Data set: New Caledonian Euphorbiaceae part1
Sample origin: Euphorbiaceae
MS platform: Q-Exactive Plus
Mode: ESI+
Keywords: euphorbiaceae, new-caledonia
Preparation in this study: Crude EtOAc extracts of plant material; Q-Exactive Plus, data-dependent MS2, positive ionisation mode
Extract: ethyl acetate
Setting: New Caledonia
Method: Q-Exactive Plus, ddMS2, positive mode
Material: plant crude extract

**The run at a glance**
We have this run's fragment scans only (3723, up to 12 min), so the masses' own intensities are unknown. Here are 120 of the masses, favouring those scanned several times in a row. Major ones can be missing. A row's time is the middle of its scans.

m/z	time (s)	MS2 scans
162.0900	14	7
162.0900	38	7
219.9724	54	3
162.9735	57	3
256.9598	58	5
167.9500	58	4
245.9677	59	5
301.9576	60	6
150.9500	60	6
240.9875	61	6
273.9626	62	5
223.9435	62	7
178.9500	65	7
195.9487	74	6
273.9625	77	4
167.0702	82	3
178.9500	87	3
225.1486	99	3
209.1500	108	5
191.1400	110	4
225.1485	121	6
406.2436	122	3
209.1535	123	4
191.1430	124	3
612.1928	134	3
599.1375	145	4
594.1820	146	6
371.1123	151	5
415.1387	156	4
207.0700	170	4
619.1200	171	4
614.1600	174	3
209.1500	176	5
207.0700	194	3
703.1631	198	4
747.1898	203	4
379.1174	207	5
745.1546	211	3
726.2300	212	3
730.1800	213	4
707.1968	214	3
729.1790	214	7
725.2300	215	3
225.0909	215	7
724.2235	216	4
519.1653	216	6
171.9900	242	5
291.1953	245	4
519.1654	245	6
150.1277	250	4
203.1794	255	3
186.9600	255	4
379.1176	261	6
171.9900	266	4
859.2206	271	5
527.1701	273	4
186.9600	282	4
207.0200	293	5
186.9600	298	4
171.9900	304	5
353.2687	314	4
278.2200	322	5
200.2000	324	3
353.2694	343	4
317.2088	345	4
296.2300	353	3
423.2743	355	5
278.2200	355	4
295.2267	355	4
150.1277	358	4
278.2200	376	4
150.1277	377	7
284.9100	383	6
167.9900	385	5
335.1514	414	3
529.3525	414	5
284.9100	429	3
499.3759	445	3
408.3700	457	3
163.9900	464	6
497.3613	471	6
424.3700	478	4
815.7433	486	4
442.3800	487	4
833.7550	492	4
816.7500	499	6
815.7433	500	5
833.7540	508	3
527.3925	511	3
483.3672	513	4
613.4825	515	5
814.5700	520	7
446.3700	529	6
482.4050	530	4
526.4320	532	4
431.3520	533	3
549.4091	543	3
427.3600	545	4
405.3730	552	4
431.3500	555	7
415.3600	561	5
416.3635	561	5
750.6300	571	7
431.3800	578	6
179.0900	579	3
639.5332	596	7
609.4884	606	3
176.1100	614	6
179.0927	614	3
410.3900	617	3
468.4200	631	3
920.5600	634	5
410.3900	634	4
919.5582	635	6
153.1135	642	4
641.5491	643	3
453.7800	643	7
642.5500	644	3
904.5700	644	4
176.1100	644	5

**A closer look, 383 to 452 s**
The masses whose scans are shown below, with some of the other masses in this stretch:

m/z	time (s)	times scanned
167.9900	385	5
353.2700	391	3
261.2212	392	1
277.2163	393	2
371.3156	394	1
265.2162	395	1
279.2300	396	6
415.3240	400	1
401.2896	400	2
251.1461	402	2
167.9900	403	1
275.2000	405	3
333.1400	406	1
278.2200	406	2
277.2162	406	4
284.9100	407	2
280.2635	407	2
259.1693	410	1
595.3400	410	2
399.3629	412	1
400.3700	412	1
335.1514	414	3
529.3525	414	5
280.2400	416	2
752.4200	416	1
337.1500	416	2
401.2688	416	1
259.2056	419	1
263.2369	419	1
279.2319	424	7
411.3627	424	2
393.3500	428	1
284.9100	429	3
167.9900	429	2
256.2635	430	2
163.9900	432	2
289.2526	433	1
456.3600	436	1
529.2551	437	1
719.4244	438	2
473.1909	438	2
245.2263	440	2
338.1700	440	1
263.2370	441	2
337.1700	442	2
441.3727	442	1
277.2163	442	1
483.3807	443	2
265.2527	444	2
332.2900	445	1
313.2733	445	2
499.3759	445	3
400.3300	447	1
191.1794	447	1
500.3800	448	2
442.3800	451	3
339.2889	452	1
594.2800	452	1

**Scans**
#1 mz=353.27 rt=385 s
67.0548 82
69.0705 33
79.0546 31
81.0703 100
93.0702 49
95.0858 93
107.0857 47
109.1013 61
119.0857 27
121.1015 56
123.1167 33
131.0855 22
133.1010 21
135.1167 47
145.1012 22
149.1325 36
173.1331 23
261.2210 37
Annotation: Lipid MG 18:3 (C21H36O4, [M+H]+), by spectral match.
Peak formulas, by exact mass:
67.0548: C5H7+
69.0705: C5H9+
79.0546: C6H7+
81.0703: C6H9+
93.0702: C7H9+
95.0858: C7H11+
107.0857: C8H11+
109.1013: C8H13+
119.0857: C9H11+
121.1015: C9H13+
123.1167: C9H15+
131.0855: C10H11+
133.1010: C10H13+
135.1167: C10H15+
145.1012: C11H13+
149.1325: C11H17+
173.1331: C13H17+
261.2210: C18H29O+ loss of C3H8O3

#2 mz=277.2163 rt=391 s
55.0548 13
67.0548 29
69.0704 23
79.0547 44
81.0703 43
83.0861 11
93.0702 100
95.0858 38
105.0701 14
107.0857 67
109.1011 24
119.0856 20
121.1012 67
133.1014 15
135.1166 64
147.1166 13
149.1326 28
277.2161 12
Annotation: C18H30O3, seen as [M+H-H2O]+: FA 18:3;O.
Peak formulas, by exact mass:
55.0548: C4H7+
67.0548: C5H7+
69.0704: C5H9+
79.0547: C6H7+
81.0703: C6H9+
83.0861: C6H11+
93.0702: C7H9+
95.0858: C7H11+
105.0701: C8H9+
107.0857: C8H11+
109.1011: C8H13+
119.0856: C9H11+
121.1012: C9H13+
133.1014: C10H13+
135.1166: C10H15+
147.1166: C11H15+
149.1326: C11H17+
277.2161: C18H29O2+ (precursor)

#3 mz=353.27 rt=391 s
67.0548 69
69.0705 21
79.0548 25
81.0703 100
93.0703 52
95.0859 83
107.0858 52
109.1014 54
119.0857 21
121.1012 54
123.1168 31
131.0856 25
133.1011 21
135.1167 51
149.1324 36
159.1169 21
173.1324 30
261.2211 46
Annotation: MG 18:3, C21H36O4, [M+H]+ (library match).
Peak formulas, by exact mass:
67.0548: C5H7+
69.0705: C5H9+
79.0548: C6H7+
81.0703: C6H9+
93.0703: C7H9+
95.0859: C7H11+
107.0858: C8H11+
109.1014: C8H13+
119.0857: C9H11+
121.1012: C9H13+
123.1168: C9H15+
131.0856: C10H11+
133.1011: C10H13+
135.1167: C10H15+
149.1324: C11H17+
159.1169: C12H15+
173.1324: C13H17+
261.2211: C18H29O+ loss of C3H8O3

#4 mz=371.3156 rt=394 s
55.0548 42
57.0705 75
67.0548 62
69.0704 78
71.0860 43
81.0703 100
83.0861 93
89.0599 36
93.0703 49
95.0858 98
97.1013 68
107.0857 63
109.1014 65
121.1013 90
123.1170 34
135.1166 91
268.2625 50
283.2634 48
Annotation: By mass alone: 135.1166 C10H15+, 123.1170 C9H15+, 121.1013 C9H13+, 109.1014 C8H13+, 107.0857 C8H11+, 97.1013 C7H13+, 95.0858 C7H11+, 93.0703 C7H9+, 89.0599 C4H9O2+, 83.0861 C6H11+, 81.0703 C6H9+, 71.0860 C5H11+, 69.0704 C5H9+, 67.0548 C5H7+.

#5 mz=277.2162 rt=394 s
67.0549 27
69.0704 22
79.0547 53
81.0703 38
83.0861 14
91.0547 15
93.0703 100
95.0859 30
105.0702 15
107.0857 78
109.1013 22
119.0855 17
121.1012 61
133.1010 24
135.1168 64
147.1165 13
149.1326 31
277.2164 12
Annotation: Lipid FA 18:3;O (C18H30O3, [M+H-H2O]+), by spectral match. Compound class: fatty acid.
Peak formulas, by exact mass:
67.0549: C5H7+
69.0704: C5H9+
79.0547: C6H7+
81.0703: C6H9+
83.0861: C6H11+
91.0547: C7H7+
93.0703: C7H9+
95.0859: C7H11+
105.0702: C8H9+
107.0857: C8H11+
109.1013: C8H13+
119.0855: C9H11+
121.1012: C9H13+
133.1010: C10H13+
135.1168: C10H15+
147.1165: C11H15+
149.1326: C11H17+
277.2164: C18H29O2+ (precursor)

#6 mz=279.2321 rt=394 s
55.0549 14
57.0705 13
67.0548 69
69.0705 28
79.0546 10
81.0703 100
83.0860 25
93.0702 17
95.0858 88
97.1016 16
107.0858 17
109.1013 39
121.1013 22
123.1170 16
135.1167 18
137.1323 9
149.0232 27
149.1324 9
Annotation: [M+H-H2O]+ of FA 18:2;O, C18H32O3; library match, given at the level the spectrum supports.
Peak formulas, by exact mass:
55.0549: C4H7+
57.0705: C4H9+
67.0548: C5H7+
69.0705: C5H9+
79.0546: C6H7+
81.0703: C6H9+
83.0860: C6H11+
93.0702: C7H9+
95.0858: C7H11+
97.1016: C7H13+
107.0858: C8H11+
109.1013: C8H13+
121.1013: C9H13+
123.1170: C9H15+
135.1167: C10H15+
137.1323: C10H17+
149.1324: C11H17+

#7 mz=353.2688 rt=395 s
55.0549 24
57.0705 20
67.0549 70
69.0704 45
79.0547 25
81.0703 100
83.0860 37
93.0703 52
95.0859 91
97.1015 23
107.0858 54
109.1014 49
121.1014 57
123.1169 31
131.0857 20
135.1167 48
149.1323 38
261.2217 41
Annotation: [M+H]+ of MG 18:3, C21H36O4; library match, given at the level the spectrum supports. The chain is known only by its carbons and double bonds.
Peak formulas, by exact mass:
55.0549: C4H7+
57.0705: C4H9+
67.0549: C5H7+
69.0704: C5H9+
79.0547: C6H7+
81.0703: C6H9+
83.0860: C6H11+
93.0703: C7H9+
95.0859: C7H11+
97.1015: C7H13+
107.0858: C8H11+
109.1014: C8H13+
121.1014: C9H13+
123.1169: C9H15+
131.0857: C10H11+
135.1167: C10H15+
149.1323: C11H17+
261.2217: C18H29O+ loss of C3H8O3

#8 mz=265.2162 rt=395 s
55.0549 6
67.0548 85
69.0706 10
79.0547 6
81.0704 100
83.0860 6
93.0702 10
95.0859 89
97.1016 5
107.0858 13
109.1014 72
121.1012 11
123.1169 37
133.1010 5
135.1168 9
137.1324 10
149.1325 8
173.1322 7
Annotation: FA 17:2;O, C17H30O3, [M+H-H2O]+ (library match).
Peak formulas, by exact mass:
55.0549: C4H7+
67.0548: C5H7+
69.0706: C5H9+
79.0547: C6H7+
81.0704: C6H9+
83.0860: C6H11+
93.0702: C7H9+
95.0859: C7H11+
97.1016: C7H13+
107.0858: C8H11+
109.1014: C8H13+
121.1012: C9H13+
123.1169: C9H15+
133.1010: C10H13+
135.1168: C10H15+
137.1324: C10H17+
149.1325: C11H17+

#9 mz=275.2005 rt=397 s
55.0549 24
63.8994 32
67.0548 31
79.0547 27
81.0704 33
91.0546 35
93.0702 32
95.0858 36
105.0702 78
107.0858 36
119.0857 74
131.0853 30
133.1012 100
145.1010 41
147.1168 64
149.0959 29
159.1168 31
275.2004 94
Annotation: Lipid FA 18:4;O (C18H28O3, [M+H-H2O]+), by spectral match.
Peak formulas, by exact mass:
55.0549: C4H7+
67.0548: C5H7+
79.0547: C6H7+
81.0704: C6H9+
91.0546: C7H7+
93.0702: C7H9+
95.0858: C7H11+
105.0702: C8H9+
107.0858: C8H11+
119.0857: C9H11+
131.0853: C10H11+
133.1012: C10H13+
145.1010: C11H13+
147.1168: C11H15+
149.0959: C10H13O+
159.1168: C12H15+
275.2004: C18H27O2+ (precursor)

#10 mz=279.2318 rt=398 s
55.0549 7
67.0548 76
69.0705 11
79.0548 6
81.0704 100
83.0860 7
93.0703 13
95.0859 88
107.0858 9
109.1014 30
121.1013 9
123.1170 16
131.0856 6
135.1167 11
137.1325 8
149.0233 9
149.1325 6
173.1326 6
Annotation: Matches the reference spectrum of FA 18:2;O: C18H32O3, ion [M+H-H2O]+. The places of the oxygens and of any double bond are not determined. (fatty acid).
Peak formulas, by exact mass:
55.0549: C4H7+
67.0548: C5H7+
69.0705: C5H9+
79.0548: C6H7+
81.0704: C6H9+
83.0860: C6H11+
93.0703: C7H9+
95.0859: C7H11+
107.0858: C8H11+
109.1014: C8H13+
121.1013: C9H13+
123.1170: C9H15+
131.0856: C10H11+
135.1167: C10H15+
137.1325: C10H17+
149.1325: C11H17+

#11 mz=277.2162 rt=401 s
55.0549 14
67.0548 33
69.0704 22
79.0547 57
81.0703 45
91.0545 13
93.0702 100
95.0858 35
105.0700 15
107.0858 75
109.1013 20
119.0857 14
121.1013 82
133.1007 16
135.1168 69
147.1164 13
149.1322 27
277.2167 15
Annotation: FA 18:3;O, C18H30O3, [M+H-H2O]+ (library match).
Peak formulas, by exact mass:
55.0549: C4H7+
67.0548: C5H7+
69.0704: C5H9+
79.0547: C6H7+
81.0703: C6H9+
91.0545: C7H7+
93.0702: C7H9+
95.0858: C7H11+
105.0700: C8H9+
107.0858: C8H11+
109.1013: C8H13+
119.0857: C9H11+
121.1013: C9H13+
133.1007: C10H13+
135.1168: C10H15+
147.1164: C11H15+
149.1322: C11H17+
277.2167: C18H29O2+ (precursor)

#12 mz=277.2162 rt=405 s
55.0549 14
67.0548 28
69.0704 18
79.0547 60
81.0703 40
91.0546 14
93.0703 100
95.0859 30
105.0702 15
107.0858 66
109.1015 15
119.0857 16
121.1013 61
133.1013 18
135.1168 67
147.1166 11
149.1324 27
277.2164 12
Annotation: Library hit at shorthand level: FA 18:3;O | C18H30O3 | [M+H-H2O]+. (fatty acid).
Peak formulas, by exact mass:
55.0549: C4H7+
67.0548: C5H7+
69.0704: C5H9+
79.0547: C6H7+
81.0703: C6H9+
91.0546: C7H7+
93.0703: C7H9+
95.0859: C7H11+
105.0702: C8H9+
107.0858: C8H11+
109.1015: C8H13+
119.0857: C9H11+
121.1013: C9H13+
133.1013: C10H13+
135.1168: C10H15+
147.1166: C11H15+
149.1324: C11H17+
277.2164: C18H29O2+ (precursor)

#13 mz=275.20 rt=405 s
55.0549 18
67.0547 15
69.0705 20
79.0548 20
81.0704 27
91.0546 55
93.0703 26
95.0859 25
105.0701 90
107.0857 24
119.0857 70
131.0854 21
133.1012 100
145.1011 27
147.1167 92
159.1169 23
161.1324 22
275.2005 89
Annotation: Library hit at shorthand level: FA 18:4;O | C18H28O3 | [M+H-H2O]+.
Peak formulas, by exact mass:
55.0549: C4H7+
67.0547: C5H7+
69.0705: C5H9+
79.0548: C6H7+
81.0704: C6H9+
91.0546: C7H7+
93.0703: C7H9+
95.0859: C7H11+
105.0701: C8H9+
107.0857: C8H11+
119.0857: C9H11+
131.0854: C10H11+
133.1012: C10H13+
145.1011: C11H13+
147.1167: C11H15+
159.1169: C12H15+
161.1324: C12H17+
275.2005: C18H27O2+ (precursor)

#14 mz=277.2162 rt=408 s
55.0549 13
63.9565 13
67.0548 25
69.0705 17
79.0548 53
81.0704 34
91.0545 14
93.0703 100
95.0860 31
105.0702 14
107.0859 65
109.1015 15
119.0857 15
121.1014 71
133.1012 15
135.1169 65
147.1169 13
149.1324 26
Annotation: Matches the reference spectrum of FA 18:3;O: C18H30O3, ion [M+H-H2O]+. Compound class: fatty acid.
Peak formulas, by exact mass:
55.0549: C4H7+
67.0548: C5H7+
69.0705: C5H9+
79.0548: C6H7+
81.0704: C6H9+
91.0545: C7H7+
93.0703: C7H9+
95.0860: C7H11+
105.0702: C8H9+
107.0859: C8H11+
109.1015: C8H13+
119.0857: C9H11+
121.1014: C9H13+
133.1012: C10H13+
135.1169: C10H15+
147.1169: C11H15+
149.1324: C11H17+

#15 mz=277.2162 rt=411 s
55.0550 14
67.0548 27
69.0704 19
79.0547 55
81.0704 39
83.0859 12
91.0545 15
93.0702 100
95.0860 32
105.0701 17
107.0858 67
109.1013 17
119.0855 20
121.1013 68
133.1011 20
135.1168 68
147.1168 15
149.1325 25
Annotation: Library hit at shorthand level: FA 18:3;O | C18H30O3 | [M+H-H2O]+. Only the carbons, unsaturation and extra oxygens of the chain are known.
Peak formulas, by exact mass:
55.0550: C4H7+
67.0548: C5H7+
69.0704: C5H9+
79.0547: C6H7+
81.0704: C6H9+
83.0859: C6H11+
91.0545: C7H7+
93.0702: C7H9+
95.0860: C7H11+
105.0701: C8H9+
107.0858: C8H11+
109.1013: C8H13+
119.0855: C9H11+
121.1013: C9H13+
133.1011: C10H13+
135.1168: C10H15+
147.1168: C11H15+
149.1325: C11H17+

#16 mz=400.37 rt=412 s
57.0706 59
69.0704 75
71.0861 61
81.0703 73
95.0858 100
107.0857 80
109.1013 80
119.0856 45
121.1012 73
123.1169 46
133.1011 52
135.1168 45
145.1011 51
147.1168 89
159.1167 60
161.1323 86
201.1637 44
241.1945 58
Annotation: By mass alone: 161.1323 C12H17+, 159.1167 C12H15+, 147.1168 C11H15+, 145.1011 C11H13+, 135.1168 C10H15+, 133.1011 C10H13+, 123.1169 C9H15+, 121.1012 C9H13+, 119.0856 C9H11+, 109.1013 C8H13+, 107.0857 C8H11+, 95.0858 C7H11+, 81.0703 C6H9+, 71.0861 C5H11+, 69.0704 C5H9+.

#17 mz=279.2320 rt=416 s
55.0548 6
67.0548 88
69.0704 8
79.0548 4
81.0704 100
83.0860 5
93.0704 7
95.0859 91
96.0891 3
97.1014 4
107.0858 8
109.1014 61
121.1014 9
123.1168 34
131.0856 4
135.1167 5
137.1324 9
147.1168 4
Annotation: Lipid FA 18:3 (C18H30O2, [M+H]+), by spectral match. Double-bond position and branching are not determined. Class: fatty acid.
Peak formulas, by exact mass:
67.0548: C5H7+
69.0704: C5H9+
81.0704: C6H9+
93.0704: C7H9+
95.0859: C7H11+
109.1014: C8H13+
121.1014: C9H13+
123.1168: C9H15+
137.1324: C10H17+

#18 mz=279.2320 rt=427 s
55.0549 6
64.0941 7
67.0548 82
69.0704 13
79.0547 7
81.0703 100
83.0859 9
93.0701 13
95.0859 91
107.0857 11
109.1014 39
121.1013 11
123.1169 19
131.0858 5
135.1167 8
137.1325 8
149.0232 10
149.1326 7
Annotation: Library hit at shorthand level: FA 18:2;O | C18H32O3 | [M+H-H2O]+. Class: fatty acid.
Peak formulas, by exact mass:
55.0549: C4H7+
67.0548: C5H7+
69.0704: C5H9+
79.0547: C6H7+
81.0703: C6H9+
83.0859: C6H11+
93.0701: C7H9+
95.0859: C7H11+
107.0857: C8H11+
109.1014: C8H13+
121.1013: C9H13+
123.1169: C9H15+
131.0858: C10H11+
135.1167: C10H15+
137.1325: C10H17+
149.1326: C11H17+

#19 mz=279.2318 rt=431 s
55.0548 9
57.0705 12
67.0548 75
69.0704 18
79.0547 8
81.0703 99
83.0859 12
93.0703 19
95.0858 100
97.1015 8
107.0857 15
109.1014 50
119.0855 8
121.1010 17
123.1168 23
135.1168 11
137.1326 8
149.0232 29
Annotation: FA 18:2;O, C18H32O3, [M+H-H2O]+ (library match). (fatty acid).
Peak formulas, by exact mass:
55.0548: C4H7+
57.0705: C4H9+
67.0548: C5H7+
69.0704: C5H9+
79.0547: C6H7+
81.0703: C6H9+
83.0859: C6H11+
93.0703: C7H9+
95.0858: C7H11+
97.1015: C7H13+
107.0857: C8H11+
109.1014: C8H13+
119.0855: C9H11+
121.1010: C9H13+
123.1168: C9H15+
135.1168: C10H15+
137.1326: C10H17+

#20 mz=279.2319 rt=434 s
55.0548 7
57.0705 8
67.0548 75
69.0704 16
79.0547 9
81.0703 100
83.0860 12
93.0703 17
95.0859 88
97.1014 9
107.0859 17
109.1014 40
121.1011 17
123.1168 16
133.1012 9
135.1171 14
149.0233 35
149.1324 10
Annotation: [M+H-H2O]+ of FA 18:2;O, C18H32O3; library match, given at the level the spectrum supports.
Peak formulas, by exact mass:
55.0548: C4H7+
57.0705: C4H9+
67.0548: C5H7+
69.0704: C5H9+
79.0547: C6H7+
81.0703: C6H9+
83.0860: C6H11+
93.0703: C7H9+
95.0859: C7H11+
97.1014: C7H13+
107.0859: C8H11+
109.1014: C8H13+
121.1011: C9H13+
123.1168: C9H15+
133.1012: C10H13+
135.1171: C10H15+
149.1324: C11H17+

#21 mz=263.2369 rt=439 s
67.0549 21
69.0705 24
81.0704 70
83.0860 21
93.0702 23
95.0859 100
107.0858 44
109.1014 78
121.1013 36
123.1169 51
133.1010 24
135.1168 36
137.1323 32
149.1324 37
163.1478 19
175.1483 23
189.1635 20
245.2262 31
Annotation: FA 18:2, C18H32O2, [M+H-H2O]+ (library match). Class: fatty acid.
Peak formulas, by exact mass:
81.0704: C6H9+
83.0860: C6H11+
93.0702: C7H9+
95.0859: C7H11+
107.0858: C8H11+
109.1014: C8H13+
121.1013: C9H13+
123.1169: C9H15+
133.1010: C10H13+
135.1168: C10H15+
137.1323: C10H17+
149.1324: C11H17+
163.1478: C12H19+
175.1483: C13H19+ loss of C5H12O
189.1635: C14H21+ loss of C4H10O
245.2262: C18H29+ loss of H2O

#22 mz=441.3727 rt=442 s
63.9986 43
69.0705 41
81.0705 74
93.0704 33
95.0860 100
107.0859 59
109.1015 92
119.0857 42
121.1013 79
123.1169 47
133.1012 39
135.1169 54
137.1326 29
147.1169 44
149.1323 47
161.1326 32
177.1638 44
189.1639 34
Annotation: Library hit: Protopanaxatriol; C30H52O4; [M+H-2H2O]+; CC(C)=CCCC(C)(O)C1CCC2(C)C1C(O)CC1C3(C)CCC(O)C(C)(C)C3C(O)CC12C. Class: Prenol lipids.
Peak formulas, by exact mass:
69.0705: C5H9+
81.0705: C6H9+
93.0704: C7H9+
95.0860: C7H11+
107.0859: C8H11+
109.1015: C8H13+
119.0857: C9H11+
121.1013: C9H13+
123.1169: C9H15+
133.1012: C10H13+
135.1169: C10H15+
147.1169: C11H15+
149.1323: C11H17+
161.1326: C12H17+
189.1639: C14H21+

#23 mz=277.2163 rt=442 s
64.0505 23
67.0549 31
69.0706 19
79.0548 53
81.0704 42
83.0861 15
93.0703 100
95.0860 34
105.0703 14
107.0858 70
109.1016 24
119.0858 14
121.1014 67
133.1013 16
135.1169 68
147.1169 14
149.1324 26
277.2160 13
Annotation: Lipid FA 18:3;O (C18H30O3, [M+H-H2O]+), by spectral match. Class: fatty acid.
Peak formulas, by exact mass:
67.0549: C5H7+
69.0706: C5H9+
79.0548: C6H7+
81.0704: C6H9+
83.0861: C6H11+
93.0703: C7H9+
95.0860: C7H11+
105.0703: C8H9+
107.0858: C8H11+
109.1016: C8H13+
119.0858: C9H11+
121.1014: C9H13+
133.1013: C10H13+
135.1169: C10H15+
147.1169: C11H15+
149.1324: C11H17+
277.2160: C18H29O2+ (precursor)

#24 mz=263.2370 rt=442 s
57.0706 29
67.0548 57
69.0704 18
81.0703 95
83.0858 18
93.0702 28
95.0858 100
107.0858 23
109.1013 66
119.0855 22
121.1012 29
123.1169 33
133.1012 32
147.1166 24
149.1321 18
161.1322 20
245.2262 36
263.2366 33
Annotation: C18H32O2, seen as [M+H-H2O]+: FA 18:2.
Peak formulas, by exact mass:
57.0706: C4H9+
67.0548: C5H7+
69.0704: C5H9+
81.0703: C6H9+
83.0858: C6H11+
93.0702: C7H9+
95.0858: C7H11+
107.0858: C8H11+
109.1013: C8H13+
119.0855: C9H11+
121.1012: C9H13+
123.1169: C9H15+
133.1012: C10H13+
147.1166: C11H15+
149.1321: C11H17+
161.1322: C12H17+
263.2366: C18H31O+ (precursor)

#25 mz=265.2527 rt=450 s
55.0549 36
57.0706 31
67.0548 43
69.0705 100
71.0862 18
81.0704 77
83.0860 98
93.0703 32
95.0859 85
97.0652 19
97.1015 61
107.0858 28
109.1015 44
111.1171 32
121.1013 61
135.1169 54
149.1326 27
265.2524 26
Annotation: Lipid FA 18:1 (C18H34O2, [M+H-H2O]+), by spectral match.
Peak formulas, by exact mass:
55.0549: C4H7+
57.0706: C4H9+
67.0548: C5H7+
69.0705: C5H9+
71.0862: C5H11+
81.0704: C6H9+
83.0860: C6H11+
93.0703: C7H9+
95.0859: C7H11+
97.0652: C6H9O+
97.1015: C7H13+
107.0858: C8H11+
109.1015: C8H13+
111.1171: C8H15+
121.1013: C9H13+
135.1169: C10H15+
149.1326: C11H17+
265.2524: C18H33O+ (precursor)

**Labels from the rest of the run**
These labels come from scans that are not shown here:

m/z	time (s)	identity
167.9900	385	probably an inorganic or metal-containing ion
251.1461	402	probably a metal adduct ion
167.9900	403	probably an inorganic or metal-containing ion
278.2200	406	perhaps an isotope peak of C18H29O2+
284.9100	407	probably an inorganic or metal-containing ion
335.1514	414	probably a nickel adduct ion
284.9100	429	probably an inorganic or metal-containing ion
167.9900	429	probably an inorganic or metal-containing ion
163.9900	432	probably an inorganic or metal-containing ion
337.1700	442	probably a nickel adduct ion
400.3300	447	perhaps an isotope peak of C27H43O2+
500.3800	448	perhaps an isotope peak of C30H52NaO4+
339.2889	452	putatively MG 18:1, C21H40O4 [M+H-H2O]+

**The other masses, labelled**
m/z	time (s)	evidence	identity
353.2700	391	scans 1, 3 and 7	putatively MG 18:3, C21H36O4 [M+H]+
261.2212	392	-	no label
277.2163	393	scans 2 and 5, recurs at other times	putatively FA 18:3;O, C18H30O3 [M+H-H2O]+ (perhaps background, or a peak's tail)
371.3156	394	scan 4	no label
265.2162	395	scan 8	putatively FA 17:2;O, C17H30O3 [M+H-H2O]+
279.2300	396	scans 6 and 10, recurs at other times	putatively FA 18:2;O, C18H32O3 [M+H-H2O]+ (perhaps background, or a peak's tail)
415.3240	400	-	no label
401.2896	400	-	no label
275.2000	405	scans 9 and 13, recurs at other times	putatively FA 18:4;O, C18H28O3 [M+H-H2O]+ (perhaps background, or a peak's tail)
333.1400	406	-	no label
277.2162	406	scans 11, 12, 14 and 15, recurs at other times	putatively FA 18:3;O, C18H30O3 [M+H-H2O]+ (perhaps background, or a peak's tail)
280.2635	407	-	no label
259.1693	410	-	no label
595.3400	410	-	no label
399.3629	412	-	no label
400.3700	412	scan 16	no label
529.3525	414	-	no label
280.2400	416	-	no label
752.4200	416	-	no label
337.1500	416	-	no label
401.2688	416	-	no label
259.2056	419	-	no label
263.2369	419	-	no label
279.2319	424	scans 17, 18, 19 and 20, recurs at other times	putatively FA 18:3, C18H30O2 [M+H]+ (perhaps background, or a peak's tail)
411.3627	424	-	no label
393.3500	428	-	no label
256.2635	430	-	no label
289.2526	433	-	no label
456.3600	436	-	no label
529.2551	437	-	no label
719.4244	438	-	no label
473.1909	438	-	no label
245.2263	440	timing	probably [M+H-2H2O]+ of the molecule that gives 263.2370 (putatively FA 18:2)
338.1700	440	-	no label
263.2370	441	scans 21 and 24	putatively FA 18:2, C18H32O2 [M+H-H2O]+
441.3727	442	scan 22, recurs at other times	putatively Protopanaxatriol, C30H52O4 [M+H-2H2O]+ (perhaps background, or a peak's tail)
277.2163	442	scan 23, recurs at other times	putatively FA 18:3;O, C18H30O3 [M+H-H2O]+ (perhaps background, or a peak's tail)
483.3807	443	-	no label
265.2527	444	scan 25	putatively FA 18:1, C18H34O2 [M+H-H2O]+
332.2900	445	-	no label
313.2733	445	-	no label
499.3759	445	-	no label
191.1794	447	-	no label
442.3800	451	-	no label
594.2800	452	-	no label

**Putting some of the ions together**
- At 441 s, 2 masses probably come from one molecule, putatively FA 18:2 (C18H32O2): 263.2370 [M+H-H2O]+ and 245.2263 [M+H-2H2O]+.